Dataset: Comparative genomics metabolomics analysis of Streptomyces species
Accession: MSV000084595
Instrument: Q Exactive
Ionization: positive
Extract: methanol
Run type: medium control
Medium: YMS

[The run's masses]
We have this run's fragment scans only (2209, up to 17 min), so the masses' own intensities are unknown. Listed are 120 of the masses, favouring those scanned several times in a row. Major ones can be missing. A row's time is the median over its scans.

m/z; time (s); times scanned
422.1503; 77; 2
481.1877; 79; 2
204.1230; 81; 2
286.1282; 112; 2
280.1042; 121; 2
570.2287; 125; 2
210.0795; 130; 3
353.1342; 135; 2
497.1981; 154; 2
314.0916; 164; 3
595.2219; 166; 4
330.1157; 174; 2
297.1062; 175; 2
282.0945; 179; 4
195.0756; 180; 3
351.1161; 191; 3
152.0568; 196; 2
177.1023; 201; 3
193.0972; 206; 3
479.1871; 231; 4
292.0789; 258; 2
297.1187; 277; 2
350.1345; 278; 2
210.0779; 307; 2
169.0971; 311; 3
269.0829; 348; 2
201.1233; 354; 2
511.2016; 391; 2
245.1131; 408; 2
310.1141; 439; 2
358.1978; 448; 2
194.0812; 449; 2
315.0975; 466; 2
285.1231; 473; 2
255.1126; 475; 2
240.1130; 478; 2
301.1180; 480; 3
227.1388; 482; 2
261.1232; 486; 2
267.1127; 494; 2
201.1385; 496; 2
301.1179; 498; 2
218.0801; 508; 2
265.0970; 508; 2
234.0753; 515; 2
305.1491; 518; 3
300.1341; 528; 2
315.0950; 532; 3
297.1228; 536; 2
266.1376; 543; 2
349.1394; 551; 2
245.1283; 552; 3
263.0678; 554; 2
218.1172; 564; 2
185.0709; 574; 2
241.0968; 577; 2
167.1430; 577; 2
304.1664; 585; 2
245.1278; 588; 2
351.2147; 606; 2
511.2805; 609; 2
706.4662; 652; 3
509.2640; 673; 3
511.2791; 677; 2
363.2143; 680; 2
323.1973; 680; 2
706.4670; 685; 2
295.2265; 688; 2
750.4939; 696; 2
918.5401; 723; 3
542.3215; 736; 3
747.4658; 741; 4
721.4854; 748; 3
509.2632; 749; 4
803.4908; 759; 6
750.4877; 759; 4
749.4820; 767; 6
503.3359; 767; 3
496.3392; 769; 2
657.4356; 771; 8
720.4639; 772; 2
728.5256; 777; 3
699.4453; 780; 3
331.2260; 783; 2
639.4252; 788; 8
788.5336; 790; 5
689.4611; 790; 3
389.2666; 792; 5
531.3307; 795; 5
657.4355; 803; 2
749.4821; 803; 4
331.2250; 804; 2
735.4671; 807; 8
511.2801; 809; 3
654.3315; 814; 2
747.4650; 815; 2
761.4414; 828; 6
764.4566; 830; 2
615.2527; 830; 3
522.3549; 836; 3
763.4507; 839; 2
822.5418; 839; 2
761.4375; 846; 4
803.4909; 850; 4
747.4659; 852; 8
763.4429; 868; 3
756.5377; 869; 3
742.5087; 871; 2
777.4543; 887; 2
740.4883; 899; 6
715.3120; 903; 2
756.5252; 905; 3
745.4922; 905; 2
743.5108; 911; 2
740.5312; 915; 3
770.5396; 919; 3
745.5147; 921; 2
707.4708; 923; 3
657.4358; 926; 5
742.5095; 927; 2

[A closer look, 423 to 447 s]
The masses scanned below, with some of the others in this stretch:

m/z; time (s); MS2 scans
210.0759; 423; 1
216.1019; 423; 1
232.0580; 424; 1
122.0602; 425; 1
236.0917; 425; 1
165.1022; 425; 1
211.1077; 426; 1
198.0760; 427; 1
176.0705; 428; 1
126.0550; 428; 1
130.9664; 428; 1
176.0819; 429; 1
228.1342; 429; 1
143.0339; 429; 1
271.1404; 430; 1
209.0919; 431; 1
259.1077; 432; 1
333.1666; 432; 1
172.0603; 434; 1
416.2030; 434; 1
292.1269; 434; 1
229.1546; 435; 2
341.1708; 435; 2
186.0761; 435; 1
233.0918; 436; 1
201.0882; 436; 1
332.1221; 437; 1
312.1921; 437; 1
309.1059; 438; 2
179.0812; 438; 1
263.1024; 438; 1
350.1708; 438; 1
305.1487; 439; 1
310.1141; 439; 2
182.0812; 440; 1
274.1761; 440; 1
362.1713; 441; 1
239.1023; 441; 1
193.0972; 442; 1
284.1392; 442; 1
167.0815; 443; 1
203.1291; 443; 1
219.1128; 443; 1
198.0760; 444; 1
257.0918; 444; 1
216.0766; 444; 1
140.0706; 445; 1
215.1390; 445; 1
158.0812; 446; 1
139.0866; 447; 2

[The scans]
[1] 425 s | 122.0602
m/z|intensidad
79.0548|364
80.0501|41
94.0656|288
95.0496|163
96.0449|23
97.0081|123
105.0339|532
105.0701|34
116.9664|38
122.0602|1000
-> [M+H]+ of C7H7NO; best candidate, uncertain: Benzamide, NC(=O)c1ccccc1. Estimated probability 0.64.
Assigned peaks:
79.0548: C6H7+
80.0501: C5H6N+
94.0656: C6H8N+
95.0496: C6H7O+
96.0449: C5H6NO+
105.0339: C7H5O+
122.0602: precursor
Candidates for C7H7NO [M+H]+, with the chance of each:
Benzamide, NC(=O)c1ccccc1, p=64%
4-azatricyclo[3.3.0.02,8]oct-6-en-3-one, O=C1NC2C=CC3C1C23, p=17%
2-cyclopenta-2,4-dien-1-ylideneacetamide, NC(=O)C=C1C=CC=C1, p=4%
2-azabicyclo[2.2.2]octa-5,7-dien-3-one, O=C1NC2C=CC1C=C2, p=3%
not listed, p=12%

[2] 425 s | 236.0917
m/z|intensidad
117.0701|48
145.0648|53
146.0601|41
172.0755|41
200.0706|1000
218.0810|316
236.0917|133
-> Composition C12H14NO4+; not identified further. Estimated probability 1.00.
Assigned peaks:
117.0701: C9H9+
145.0648: C10H9O+
146.0601: C9H8NO+
172.0755: C11H10NO+
200.0706: C12H10NO2+
218.0810: C12H12NO3+
236.0917: precursor

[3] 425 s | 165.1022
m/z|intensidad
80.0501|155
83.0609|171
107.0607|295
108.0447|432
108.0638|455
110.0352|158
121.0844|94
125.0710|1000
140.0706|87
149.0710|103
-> Composition C9H13N2O+; not identified further. Estimated probability 0.98.
Assigned peaks:
80.0501: C5H6N+
83.0609: C4H7N2+
107.0607: C6H7N2+
108.0447: C6H6NO+
125.0710: C6H9N2O+
149.0710: C8H9N2O+

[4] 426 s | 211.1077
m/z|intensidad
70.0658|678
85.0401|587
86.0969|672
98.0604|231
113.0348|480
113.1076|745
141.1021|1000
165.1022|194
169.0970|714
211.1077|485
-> Composition C10H15N2O3+; not identified further. Estimated probability 0.99.
Assigned peaks:
70.0658: C4H8N+
85.0401: C3H5N2O+
86.0969: C5H12N+
98.0604: C5H8NO+
113.0348: C4H5N2O2+
113.1076: C6H13N2+
141.1021: C7H13N2O+
165.1022: C9H13N2O+
169.0970: C8H13N2O2+
211.1077: precursor

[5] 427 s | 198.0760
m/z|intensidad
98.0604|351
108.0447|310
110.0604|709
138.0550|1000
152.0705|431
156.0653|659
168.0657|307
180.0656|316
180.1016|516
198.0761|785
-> Composition C9H12NO4+; not identified further. Estimated probability 1.00.
Assigned peaks:
98.0604: C5H8NO+
108.0447: C6H6NO+
110.0604: C6H8NO+
138.0550: C7H8NO2+
152.0705: C8H10NO2+
156.0653: C7H10NO3+
168.0657: C8H10NO3+
180.0656: C9H10NO3+
198.0761: precursor

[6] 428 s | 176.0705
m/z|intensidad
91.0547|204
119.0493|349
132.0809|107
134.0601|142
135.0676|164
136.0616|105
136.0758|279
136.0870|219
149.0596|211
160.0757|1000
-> Composition C10H10NO2+; not identified further. A better scan would help confirm this. Estimated probability 0.98.
Assigned peaks:
91.0547: C7H7+
119.0493: C8H7O+
132.0809: C9H10N+
134.0601: C8H8NO+
135.0676: C8H9NO+•
149.0596: C9H9O2+

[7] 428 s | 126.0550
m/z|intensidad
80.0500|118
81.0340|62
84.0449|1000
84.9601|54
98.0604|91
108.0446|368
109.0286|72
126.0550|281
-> Composition C6H8NO2+; not identified further. Estimated probability 1.00.
Assigned peaks:
80.0500: C5H6N+
81.0340: C5H5O+
84.0449: C4H6NO+
98.0604: C5H8NO+
108.0446: C6H6NO+
109.0286: C6H5O2+
126.0550: precursor

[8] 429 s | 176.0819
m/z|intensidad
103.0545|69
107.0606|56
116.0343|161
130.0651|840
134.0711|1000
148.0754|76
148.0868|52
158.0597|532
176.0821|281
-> Ion C9H10N3O+, likely [M+H]+ of C9H9N3O; structure open.

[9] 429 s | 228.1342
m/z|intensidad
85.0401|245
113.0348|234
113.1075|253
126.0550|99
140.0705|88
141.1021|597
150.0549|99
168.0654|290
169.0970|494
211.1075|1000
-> Ion C10H18N3O3+, likely [M+H]+ of C10H17N3O3; structure open. Estimated probability 0.87. Likely class: Carboxylic acids and derivatives.
Assigned peaks:
85.0401: C3H5N2O+
113.0348: C4H5N2O2+
113.1075: C6H13N2+
126.0550: C6H8NO2+
140.0705: C7H10NO2+
141.1021: C7H13N2O+
150.0549: C8H8NO2+
168.0654: C8H10NO3+
169.0970: C8H13N2O2+
211.1075: C10H15N2O3+
Candidates for C10H17N3O3 [M+H]+, with the chance of each:
Cordycedipeptide A, CCC(C)C1NC(=O)C(CC(N)=O)NC1=O, p=39%
CC(C)CC1NC(=O)C(CC(N)=O)NC1=O, p=20%
not listed, p=41%

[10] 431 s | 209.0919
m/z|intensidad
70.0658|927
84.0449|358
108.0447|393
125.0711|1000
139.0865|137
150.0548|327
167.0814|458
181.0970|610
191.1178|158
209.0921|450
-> Ion C10H13N2O3+, likely [M+H]+ of C10H12N2O3; structure open. Estimated probability 0.90.
Assigned peaks:
70.0658: C4H8N+
84.0449: C4H6NO+
108.0447: C6H6NO+
125.0711: C6H9N2O+
139.0865: C7H11N2O+
150.0548: C8H8NO2+
167.0814: C8H11N2O2+
181.0970: C9H13N2O2+
209.0921: precursor

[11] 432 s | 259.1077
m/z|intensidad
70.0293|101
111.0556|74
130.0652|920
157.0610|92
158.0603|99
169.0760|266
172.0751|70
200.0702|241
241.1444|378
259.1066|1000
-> Ion C14H15N2O3+, likely [M+H]+ of C14H14N2O3; structure open. Estimated probability 0.81.
Assigned peaks:
70.0293: C3H4NO+
111.0556: C5H7N2O+
130.0652: C9H8N+
157.0610: C6H9N2O3+
158.0603: C10H8NO+
169.0760: C11H9N2+
172.0751: C11H10NO+
200.0702: C12H10NO2+
259.1066: precursor

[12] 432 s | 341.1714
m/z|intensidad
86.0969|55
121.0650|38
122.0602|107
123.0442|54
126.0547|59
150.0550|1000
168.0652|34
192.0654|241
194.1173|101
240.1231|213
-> Ion formula probably C16H25N2O6+. Estimated probability 0.65.
Assigned peaks:
86.0969: C5H12N+
122.0602: C7H8NO+
123.0442: C7H7O2+
126.0547: C6H8NO2+
150.0550: C8H8NO2+
192.0654: C10H10NO3+
194.1173: C11H16NO2+
240.1231: C12H18NO4+

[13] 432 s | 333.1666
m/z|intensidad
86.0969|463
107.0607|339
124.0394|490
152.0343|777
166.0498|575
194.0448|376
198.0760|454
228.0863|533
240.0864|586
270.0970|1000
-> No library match. No formula scored well. Fragments with one fitting formula: 124.0394 C6H6NO2+, 107.0607 C6H7N2+, 86.0969 C5H12N+.

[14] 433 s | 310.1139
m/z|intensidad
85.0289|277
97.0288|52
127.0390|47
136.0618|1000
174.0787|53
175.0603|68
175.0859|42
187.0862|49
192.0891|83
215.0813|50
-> Ion C12H16N5O5+, likely [M+H]+ of C12H15N5O5; structure open. Estimated probability 0.95.
Assigned peaks:
85.0289: C4H5O2+
97.0288: C5H5O2+
127.0390: C6H7O3+
136.0618: C5H6N5+
175.0603: C7H11O5+
175.0859: C10H11N2O+
187.0862: C11H11N2O+
192.0891: C8H10N5O+
Candidates for C12H15N5O5 [M+H]+, with the chance of each:
CC(=O)OC1C(O)C(CO)OC1n1cnc2c(N)ncnc21, p=24%
CC(=O)OC1C(CO)OC(n2cnc3c(N)ncnc32)C1O, p=16%
not listed, p=60%

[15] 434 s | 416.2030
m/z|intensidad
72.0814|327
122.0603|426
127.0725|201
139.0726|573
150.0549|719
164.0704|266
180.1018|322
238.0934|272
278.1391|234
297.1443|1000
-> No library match. No formula scored well. Fragments with one fitting formula: 122.0603 C7H8NO+.

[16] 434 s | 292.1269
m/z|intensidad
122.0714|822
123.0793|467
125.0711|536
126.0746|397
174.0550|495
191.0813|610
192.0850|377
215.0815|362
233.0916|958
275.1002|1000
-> Ion formula probably C12H19N3NaO4+. This ion alone may not settle the call. Estimated probability 0.83.
Assigned peaks:
122.0714: C6H8N3+
123.0793: C6H9N3+•
125.0711: C6H9N2O+
174.0550: C10H8NO2+
191.0813: C10H11N2O2+
215.0815: C12H11N2O2+
233.0916: C12H13N2O3+
275.1002: C12H16N2NaO4+

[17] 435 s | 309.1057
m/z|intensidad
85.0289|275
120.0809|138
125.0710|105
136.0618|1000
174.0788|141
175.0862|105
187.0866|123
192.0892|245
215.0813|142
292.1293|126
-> Ion formula probably C12H18N2NaO6+. This ion alone may not settle the call. Estimated probability 0.88.
Assigned peaks:
85.0289: C4H5O2+
120.0809: C8H10N+
125.0710: C6H9N2O+
174.0788: C10H10N2O+•
175.0862: C10H11N2O+
187.0866: C11H11N2O+
192.0892: C10H12N2O2+•
215.0813: C12H11N2O2+

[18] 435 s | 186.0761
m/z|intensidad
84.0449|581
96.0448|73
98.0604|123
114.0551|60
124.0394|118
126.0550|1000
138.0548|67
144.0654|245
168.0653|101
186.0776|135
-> Composition C8H12NO4+; not identified further. Estimated probability 1.00.
Assigned peaks:
84.0449: C4H6NO+
96.0448: C5H6NO+
98.0604: C5H8NO+
114.0551: C5H8NO2+
124.0394: C6H6NO2+
126.0550: C6H8NO2+
138.0548: C7H8NO2+
144.0654: C6H10NO3+
168.0653: C8H10NO3+
186.0776: precursor

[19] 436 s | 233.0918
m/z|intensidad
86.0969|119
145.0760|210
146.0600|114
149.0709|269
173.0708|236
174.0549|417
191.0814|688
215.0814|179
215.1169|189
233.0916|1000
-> Composition C12H13N2O3+; not identified further. A better scan would help confirm this. Estimated probability 0.96.
Assigned peaks:
145.0760: C9H9N2+
146.0600: C9H8NO+
149.0709: C8H9N2O+
173.0708: C10H9N2O+
174.0549: C10H8NO2+
191.0814: C10H11N2O2+
215.0814: C12H11N2O2+
233.0916: precursor

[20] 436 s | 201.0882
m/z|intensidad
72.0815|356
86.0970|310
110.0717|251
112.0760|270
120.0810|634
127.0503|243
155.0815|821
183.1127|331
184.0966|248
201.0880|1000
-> Ion formula probably C8H13N2O4+. Estimated probability 0.87.
Assigned peaks:
72.0815: C4H10N+
86.0970: C5H12N+
112.0760: C6H10NO+
127.0503: C5H7N2O2+
155.0815: C7H11N2O2+
201.0880: precursor

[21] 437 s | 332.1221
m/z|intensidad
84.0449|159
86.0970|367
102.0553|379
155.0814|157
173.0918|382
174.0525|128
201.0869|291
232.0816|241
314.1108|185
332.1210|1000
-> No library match. No formula scored well. Fragments with one fitting formula: 173.0918 C7H13N2O3+, 155.0814 C7H11N2O2+, 102.0553 C4H8NO2+, 86.0970 C5H12N+, 84.0449 C4H6NO+.

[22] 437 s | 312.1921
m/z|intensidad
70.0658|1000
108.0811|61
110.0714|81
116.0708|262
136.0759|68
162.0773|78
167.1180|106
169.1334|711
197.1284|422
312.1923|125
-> Ion C15H26N3O4+, likely [M+H]+ of C15H25N3O4; structure open. Estimated probability 0.98.
Assigned peaks:
70.0658: C4H8N+
108.0811: C7H10N+
110.0714: C5H8N3+
116.0708: C5H10NO2+
136.0759: C8H10NO+
162.0773: C6H12NO4+
167.1180: C9H15N2O+
169.1334: C9H17N2O+
197.1284: C10H17N2O2+
312.1923: precursor
Candidates for C15H25N3O4 [M+H]+, with the chance of each:
Pro-Val-Pro, CC(C)C(NC(=O)C1CCCN1)C(=O)N1CCCC1C(=O)O, p=48%
not listed, p=52%

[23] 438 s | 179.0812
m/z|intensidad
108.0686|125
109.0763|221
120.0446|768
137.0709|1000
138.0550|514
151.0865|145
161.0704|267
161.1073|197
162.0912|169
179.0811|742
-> Composition C9H11N2O2+; not identified further. Estimated probability 1.00.
Assigned peaks:
108.0686: C6H8N2+•
109.0763: C6H9N2+
120.0446: C7H6NO+
137.0709: C7H9N2O+
138.0550: C7H8NO2+
151.0865: C8H11N2O+
161.0704: C9H9N2O+
179.0811: precursor

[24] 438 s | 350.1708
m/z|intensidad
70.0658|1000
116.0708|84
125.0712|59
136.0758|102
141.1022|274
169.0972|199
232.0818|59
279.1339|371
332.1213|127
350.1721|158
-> [M+H]+ of C17H23N3O5; probably Ala-Pro-Tyr, CC(N)C(=O)N1CCCC1C(=O)NC(Cc1ccc(O)cc1)C(=O)O or a near isomer. Estimated probability 0.72.
Assigned peaks:
70.0658: C4H8N+
116.0708: C5H10NO2+
125.0712: C6H9N2O+
136.0758: C8H10NO+
141.1022: C7H13N2O+
169.0972: C8H13N2O2+
279.1339: C14H19N2O4+
350.1721: precursor

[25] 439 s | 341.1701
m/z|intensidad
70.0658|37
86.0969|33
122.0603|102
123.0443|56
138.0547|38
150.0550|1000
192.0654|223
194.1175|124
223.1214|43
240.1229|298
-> Ion formula probably C16H25N2O6+. Estimated probability 0.65.
Assigned peaks:
122.0603: C7H8NO+
123.0443: C7H7O2+
150.0550: C8H8NO2+
192.0654: C10H10NO3+
194.1175: C11H16NO2+
240.1229: C12H18NO4+

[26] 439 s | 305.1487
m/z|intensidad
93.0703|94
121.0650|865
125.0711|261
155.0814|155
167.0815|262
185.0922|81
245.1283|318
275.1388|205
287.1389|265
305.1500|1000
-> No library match. Ranked ion formulas (unconfirmed): C16H21N2O4+, score 0.82. The first would be C16H20N2O4 as [M+H]+. If C16H21N2O4+: peaks explained: 287.1389 C16H19N2O3+, 275.1388 C15H19N2O3+, 245.1283 C14H17N2O2+, 185.0922 C8H13N2O3+, 167.0815 C8H11N2O2+, 155.0814 C7H11N2O2+, 125.0711 C6H9N2O+, 121.0650 C8H9O+, 93.0703 C7H9+. Losses from the precursor: H2O to 287.1389, CH2O to 275.1388, C2H4O2 to 245.1283.

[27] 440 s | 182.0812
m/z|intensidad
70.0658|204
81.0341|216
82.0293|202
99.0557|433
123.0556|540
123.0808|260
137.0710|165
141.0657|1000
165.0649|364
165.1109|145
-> Ion formula probably C9H12NO3+. Some main peaks are unassigned, so the spectrum may be mixed.

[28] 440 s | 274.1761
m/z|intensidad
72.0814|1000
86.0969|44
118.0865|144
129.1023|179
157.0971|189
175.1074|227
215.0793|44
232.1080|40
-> Ion C12H24N3O4+, likely [M+H]+ of C12H23N3O4; structure open. Estimated probability 0.98.
Assigned peaks:
72.0814: C4H10N+
86.0969: C5H12N+
118.0865: C5H12NO2+
129.1023: C6H13N2O+
157.0971: C7H13N2O2+
175.1074: C7H15N2O3+
Candidates for C12H23N3O4 [M+H]+, with the chance of each:
Val-Gly-Val, CC(C)C(N)C(=O)NCC(=O)NC(C(=O)O)C(C)C, p=50%
not listed, p=50%

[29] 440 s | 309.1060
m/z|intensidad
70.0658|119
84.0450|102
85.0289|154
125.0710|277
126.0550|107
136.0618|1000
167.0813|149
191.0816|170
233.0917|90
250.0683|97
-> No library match. No formula scored well. Fragments with one fitting formula: 167.0813 C8H11N2O2+, 136.0618 C5H6N5+, 126.0550 C6H8NO2+, 125.0710 C6H9N2O+, 85.0289 C4H5O2+, 84.0450 C4H6NO+.

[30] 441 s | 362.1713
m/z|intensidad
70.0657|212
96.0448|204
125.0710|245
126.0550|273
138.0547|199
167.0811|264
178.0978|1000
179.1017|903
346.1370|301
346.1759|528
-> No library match. No formula scored well. Fragments with one fitting formula: 126.0550 C6H8NO2+, 125.0710 C6H9N2O+, 96.0448 C5H6NO+.

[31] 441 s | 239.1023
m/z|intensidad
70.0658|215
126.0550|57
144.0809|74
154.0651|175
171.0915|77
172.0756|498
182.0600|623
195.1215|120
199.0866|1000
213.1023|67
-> Composition C11H15N2O4+; not identified further. This ion alone may not settle the call. Some main peaks are unassigned, so the spectrum may be mixed.

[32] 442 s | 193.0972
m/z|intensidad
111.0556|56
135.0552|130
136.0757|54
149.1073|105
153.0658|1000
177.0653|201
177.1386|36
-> Composition C10H13N2O2+; not identified further. Estimated probability 0.91.
Assigned peaks:
111.0556: C5H7N2O+
135.0552: C7H7N2O+
136.0757: C8H10NO+
149.1073: C9H13N2+
153.0658: C7H9N2O2+
177.0653: C9H9N2O2+

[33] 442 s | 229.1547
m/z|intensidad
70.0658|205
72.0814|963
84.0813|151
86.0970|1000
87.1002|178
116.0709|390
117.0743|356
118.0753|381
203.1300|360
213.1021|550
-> Ion C11H21N2O3+, likely [M+H]+ of C11H20N2O3; structure open. Estimated probability 0.95.
Assigned peaks:
70.0658: C4H8N+
72.0814: C4H10N+
84.0813: C5H10N+
86.0970: C5H12N+
116.0709: C5H10NO2+

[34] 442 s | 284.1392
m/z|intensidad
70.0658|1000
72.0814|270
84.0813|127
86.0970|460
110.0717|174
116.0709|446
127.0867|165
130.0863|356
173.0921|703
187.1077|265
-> Ion formula probably C16H18N3O2+. A better scan would help confirm this. Estimated probability 0.84.
Assigned peaks:
70.0658: C4H8N+
72.0814: C4H10N+
84.0813: C5H10N+
86.0970: C5H12N+
110.0717: C5H8N3+
116.0709: C5H10NO2+
127.0867: C6H11N2O+
130.0863: C6H12NO2+

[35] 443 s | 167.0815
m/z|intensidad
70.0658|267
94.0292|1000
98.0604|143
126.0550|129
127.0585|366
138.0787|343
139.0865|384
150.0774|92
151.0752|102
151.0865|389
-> Ion C8H11N2O2+, likely [M+H]+ of C8H10N2O2; structure open. Estimated probability 0.83.
Assigned peaks:
70.0658: C4H8N+
94.0292: C5H4NO+
98.0604: C5H8NO+
126.0550: C6H8NO2+
138.0787: C7H10N2O+•
139.0865: C7H11N2O+

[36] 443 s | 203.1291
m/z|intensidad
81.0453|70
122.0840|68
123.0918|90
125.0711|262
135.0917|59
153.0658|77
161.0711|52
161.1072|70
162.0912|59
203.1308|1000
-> Ion formula probably C11H15N4+. A better scan would help confirm this. Estimated probability 0.81.
Assigned peaks:
81.0453: C4H5N2+
122.0840: C7H10N2+•
123.0918: C7H11N2+
135.0917: C8H11N2+
161.1072: C10H13N2+
162.0912: C8H10N4+•
203.1308: precursor

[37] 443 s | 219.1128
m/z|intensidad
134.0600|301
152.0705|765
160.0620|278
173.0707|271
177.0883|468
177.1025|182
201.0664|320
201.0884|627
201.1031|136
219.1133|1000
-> Ion C12H15N2O2+, likely [M+H]+ of C12H14N2O2; structure open. Estimated probability 0.81.
Assigned peaks:
134.0600: C8H8NO+
152.0705: C8H10NO2+
173.0707: C10H9N2O+
177.1025: C10H13N2O+
201.1031: C12H13N2O+
219.1133: precursor

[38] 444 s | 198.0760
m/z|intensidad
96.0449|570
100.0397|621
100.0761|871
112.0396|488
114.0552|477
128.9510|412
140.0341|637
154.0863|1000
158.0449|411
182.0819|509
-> Composition C9H12NO4+; not identified further. Estimated probability 0.98.
Assigned peaks:
96.0449: C5H6NO+
100.0397: C4H6NO2+
100.0761: C5H10NO+
112.0396: C5H6NO2+
114.0552: C5H8NO2+
140.0341: C6H6NO3+
154.0863: C8H12NO2+
158.0449: C6H8NO4+

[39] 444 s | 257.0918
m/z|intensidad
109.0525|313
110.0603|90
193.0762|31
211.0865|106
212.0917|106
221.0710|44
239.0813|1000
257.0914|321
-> Ion C14H13N2O3+, likely [M+H]+ of C14H12N2O3; structure open. Estimated probability 0.92.
Assigned peaks:
109.0525: C6H7NO+•
110.0603: C6H8NO+
211.0865: C13H11N2O+
221.0710: C14H9N2O+
239.0813: C14H11N2O2+
257.0914: precursor

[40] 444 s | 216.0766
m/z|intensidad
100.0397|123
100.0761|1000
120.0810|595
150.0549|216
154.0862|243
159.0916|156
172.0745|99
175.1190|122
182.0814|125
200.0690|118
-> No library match. Ranked ion formulas (unconfirmed): C11H10N3O2+, score 0.73. If C11H10N3O2+: assigned ions: 150.0549 C8H8NO2+, 120.0810 C8H10N+, 100.0397 C4H6NO2+.

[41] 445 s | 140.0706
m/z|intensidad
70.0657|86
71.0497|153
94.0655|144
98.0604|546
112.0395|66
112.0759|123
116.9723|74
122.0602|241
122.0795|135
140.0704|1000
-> Composition C7H10NO2+; not identified further. Estimated probability 1.00.
Assigned peaks:
70.0657: C4H8N+
71.0497: C4H7O+
94.0655: C6H8N+
98.0604: C5H8NO+
112.0395: C5H6NO2+
112.0759: C6H10NO+
122.0602: C7H8NO+
140.0704: precursor

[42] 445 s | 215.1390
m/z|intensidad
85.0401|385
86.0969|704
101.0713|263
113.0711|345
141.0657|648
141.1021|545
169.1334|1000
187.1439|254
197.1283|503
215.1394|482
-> Ion C10H19N2O3+, likely [M+H]+ of C10H18N2O3; structure open. Estimated probability 0.94.
Assigned peaks:
85.0401: C3H5N2O+
86.0969: C5H12N+
101.0713: C4H9N2O+
113.0711: C5H9N2O+
141.0657: C6H9N2O2+
141.1021: C7H13N2O+
169.1334: C9H17N2O+
187.1439: C9H19N2O2+
197.1283: C10H17N2O2+
215.1394: precursor
Candidates for C10H18N2O3 [M+H]+, with the chance of each:
CC(C)CC1NC(=O)C(C(C)O)NC1=O, p=19%
3-butan-2-yl-6-(1-hydroxyethyl)piperazine-2,5-dione, CCC(C)C1NC(=O)C(C(C)O)NC1=O (in silico), p=5%
not listed, p=76%

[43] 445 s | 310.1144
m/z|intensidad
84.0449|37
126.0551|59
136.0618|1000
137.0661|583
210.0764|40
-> Ion C12H16N5O5+, likely [M+H]+ of C12H15N5O5; structure open. Estimated probability 0.97.
Assigned peaks:
126.0551: C6H8NO2+
136.0618: C5H6N5+
Candidates for C12H15N5O5 [M+H]+, with the chance of each:
CC(=O)OCC1OC(n2cnc3c(N)ncnc32)C(O)C1O, p=21%
CC(=O)Nc1ncnc2c1ncn2C1OC(CO)C(O)C1O, p=10%
not listed, p=69%

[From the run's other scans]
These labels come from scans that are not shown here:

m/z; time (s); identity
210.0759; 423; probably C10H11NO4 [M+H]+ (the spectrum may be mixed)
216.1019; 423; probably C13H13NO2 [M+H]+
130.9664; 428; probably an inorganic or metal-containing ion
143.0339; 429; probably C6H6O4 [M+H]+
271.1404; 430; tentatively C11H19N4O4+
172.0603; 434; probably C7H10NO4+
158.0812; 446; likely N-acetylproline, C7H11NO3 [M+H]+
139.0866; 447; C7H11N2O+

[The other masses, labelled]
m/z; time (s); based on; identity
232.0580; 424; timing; probably [M+Na]+ of the molecule that gives 210.0759 (C10H11NO4)
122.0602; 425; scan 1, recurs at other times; tentatively Benzamide, C7H7NO [M+H]+ (perhaps background, or a peak's tail)
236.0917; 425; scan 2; C12H14NO4+
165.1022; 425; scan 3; C9H13N2O+
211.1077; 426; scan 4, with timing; probably [M+H-NH3]+ of the molecule that gives 228.1342 (C10H17N3O3)
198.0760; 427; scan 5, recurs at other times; C9H12NO4+ (perhaps background, or a peak's tail)
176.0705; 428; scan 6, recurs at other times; probably C10H10NO2+ (perhaps background, or a peak's tail)
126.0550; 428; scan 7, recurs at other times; C6H8NO2+ (perhaps background, or a peak's tail)
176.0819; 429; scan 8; probably C9H9N3O [M+H]+
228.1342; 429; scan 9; probably C10H17N3O3 [M+H]+
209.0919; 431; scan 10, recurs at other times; probably C10H12N2O3 [M+H]+ (perhaps background, or a peak's tail)
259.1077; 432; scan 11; probably C14H14N2O3 [M+H]+
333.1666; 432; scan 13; unknown
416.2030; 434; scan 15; unknown
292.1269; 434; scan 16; tentatively C12H19N3NaO4+
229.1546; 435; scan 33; probably C11H20N2O3 [M+H]+
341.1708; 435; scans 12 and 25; tentatively C16H25N2O6+
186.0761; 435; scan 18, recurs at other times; C8H12NO4+ (perhaps background, or a peak's tail)
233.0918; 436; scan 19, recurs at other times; probably C12H13N2O3+ (perhaps background, or a peak's tail)
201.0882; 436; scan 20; tentatively C8H13N2O4+
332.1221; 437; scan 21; unknown
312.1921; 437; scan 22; probably C15H25N3O4 [M+H]+
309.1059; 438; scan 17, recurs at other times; tentatively C12H18N2NaO6+ (perhaps background, or a peak's tail)
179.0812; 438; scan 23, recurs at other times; C9H11N2O2+ (perhaps background, or a peak's tail)
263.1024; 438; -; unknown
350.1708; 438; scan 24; likely Ala-Pro-Tyr or an isomer, C17H23N3O5 [M+H]+
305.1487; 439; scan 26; unknown
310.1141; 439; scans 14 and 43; probably C12H15N5O5 [M+H]+
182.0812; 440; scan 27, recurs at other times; tentatively C9H12NO3+ (the spectrum may be mixed) (perhaps background, or a peak's tail)
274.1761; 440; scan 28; probably C12H23N3O4 [M+H]+
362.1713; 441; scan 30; unknown
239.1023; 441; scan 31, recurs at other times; probably C11H15N2O4+ (the spectrum may be mixed) (perhaps background, or a peak's tail)
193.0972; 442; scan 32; C10H13N2O2+
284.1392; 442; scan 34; tentatively C16H18N3O2+
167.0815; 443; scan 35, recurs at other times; probably C8H10N2O2 [M+H]+ (perhaps background, or a peak's tail)
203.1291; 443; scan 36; tentatively C11H15N4+
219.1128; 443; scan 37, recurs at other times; probably C12H14N2O2 [M+H]+ (perhaps background, or a peak's tail)
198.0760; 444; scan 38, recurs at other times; C9H12NO4+ (perhaps background, or a peak's tail)
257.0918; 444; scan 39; probably C14H12N2O3 [M+H]+
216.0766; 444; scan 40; unknown
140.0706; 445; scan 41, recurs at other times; C7H10NO2+ (perhaps background, or a peak's tail)
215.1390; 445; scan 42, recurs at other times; probably C10H18N2O3 [M+H]+ (perhaps background, or a peak's tail)

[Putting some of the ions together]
- At 423 s, 2 masses probably come from one molecule, C10H11NO4: 210.0759 [M+H]+ and 232.0580 [M+Na]+.
- At 429 s, 2 masses probably come from one molecule, C10H17N3O3: 228.1342 [M+H]+ and 211.1077 [M+H-NH3]+.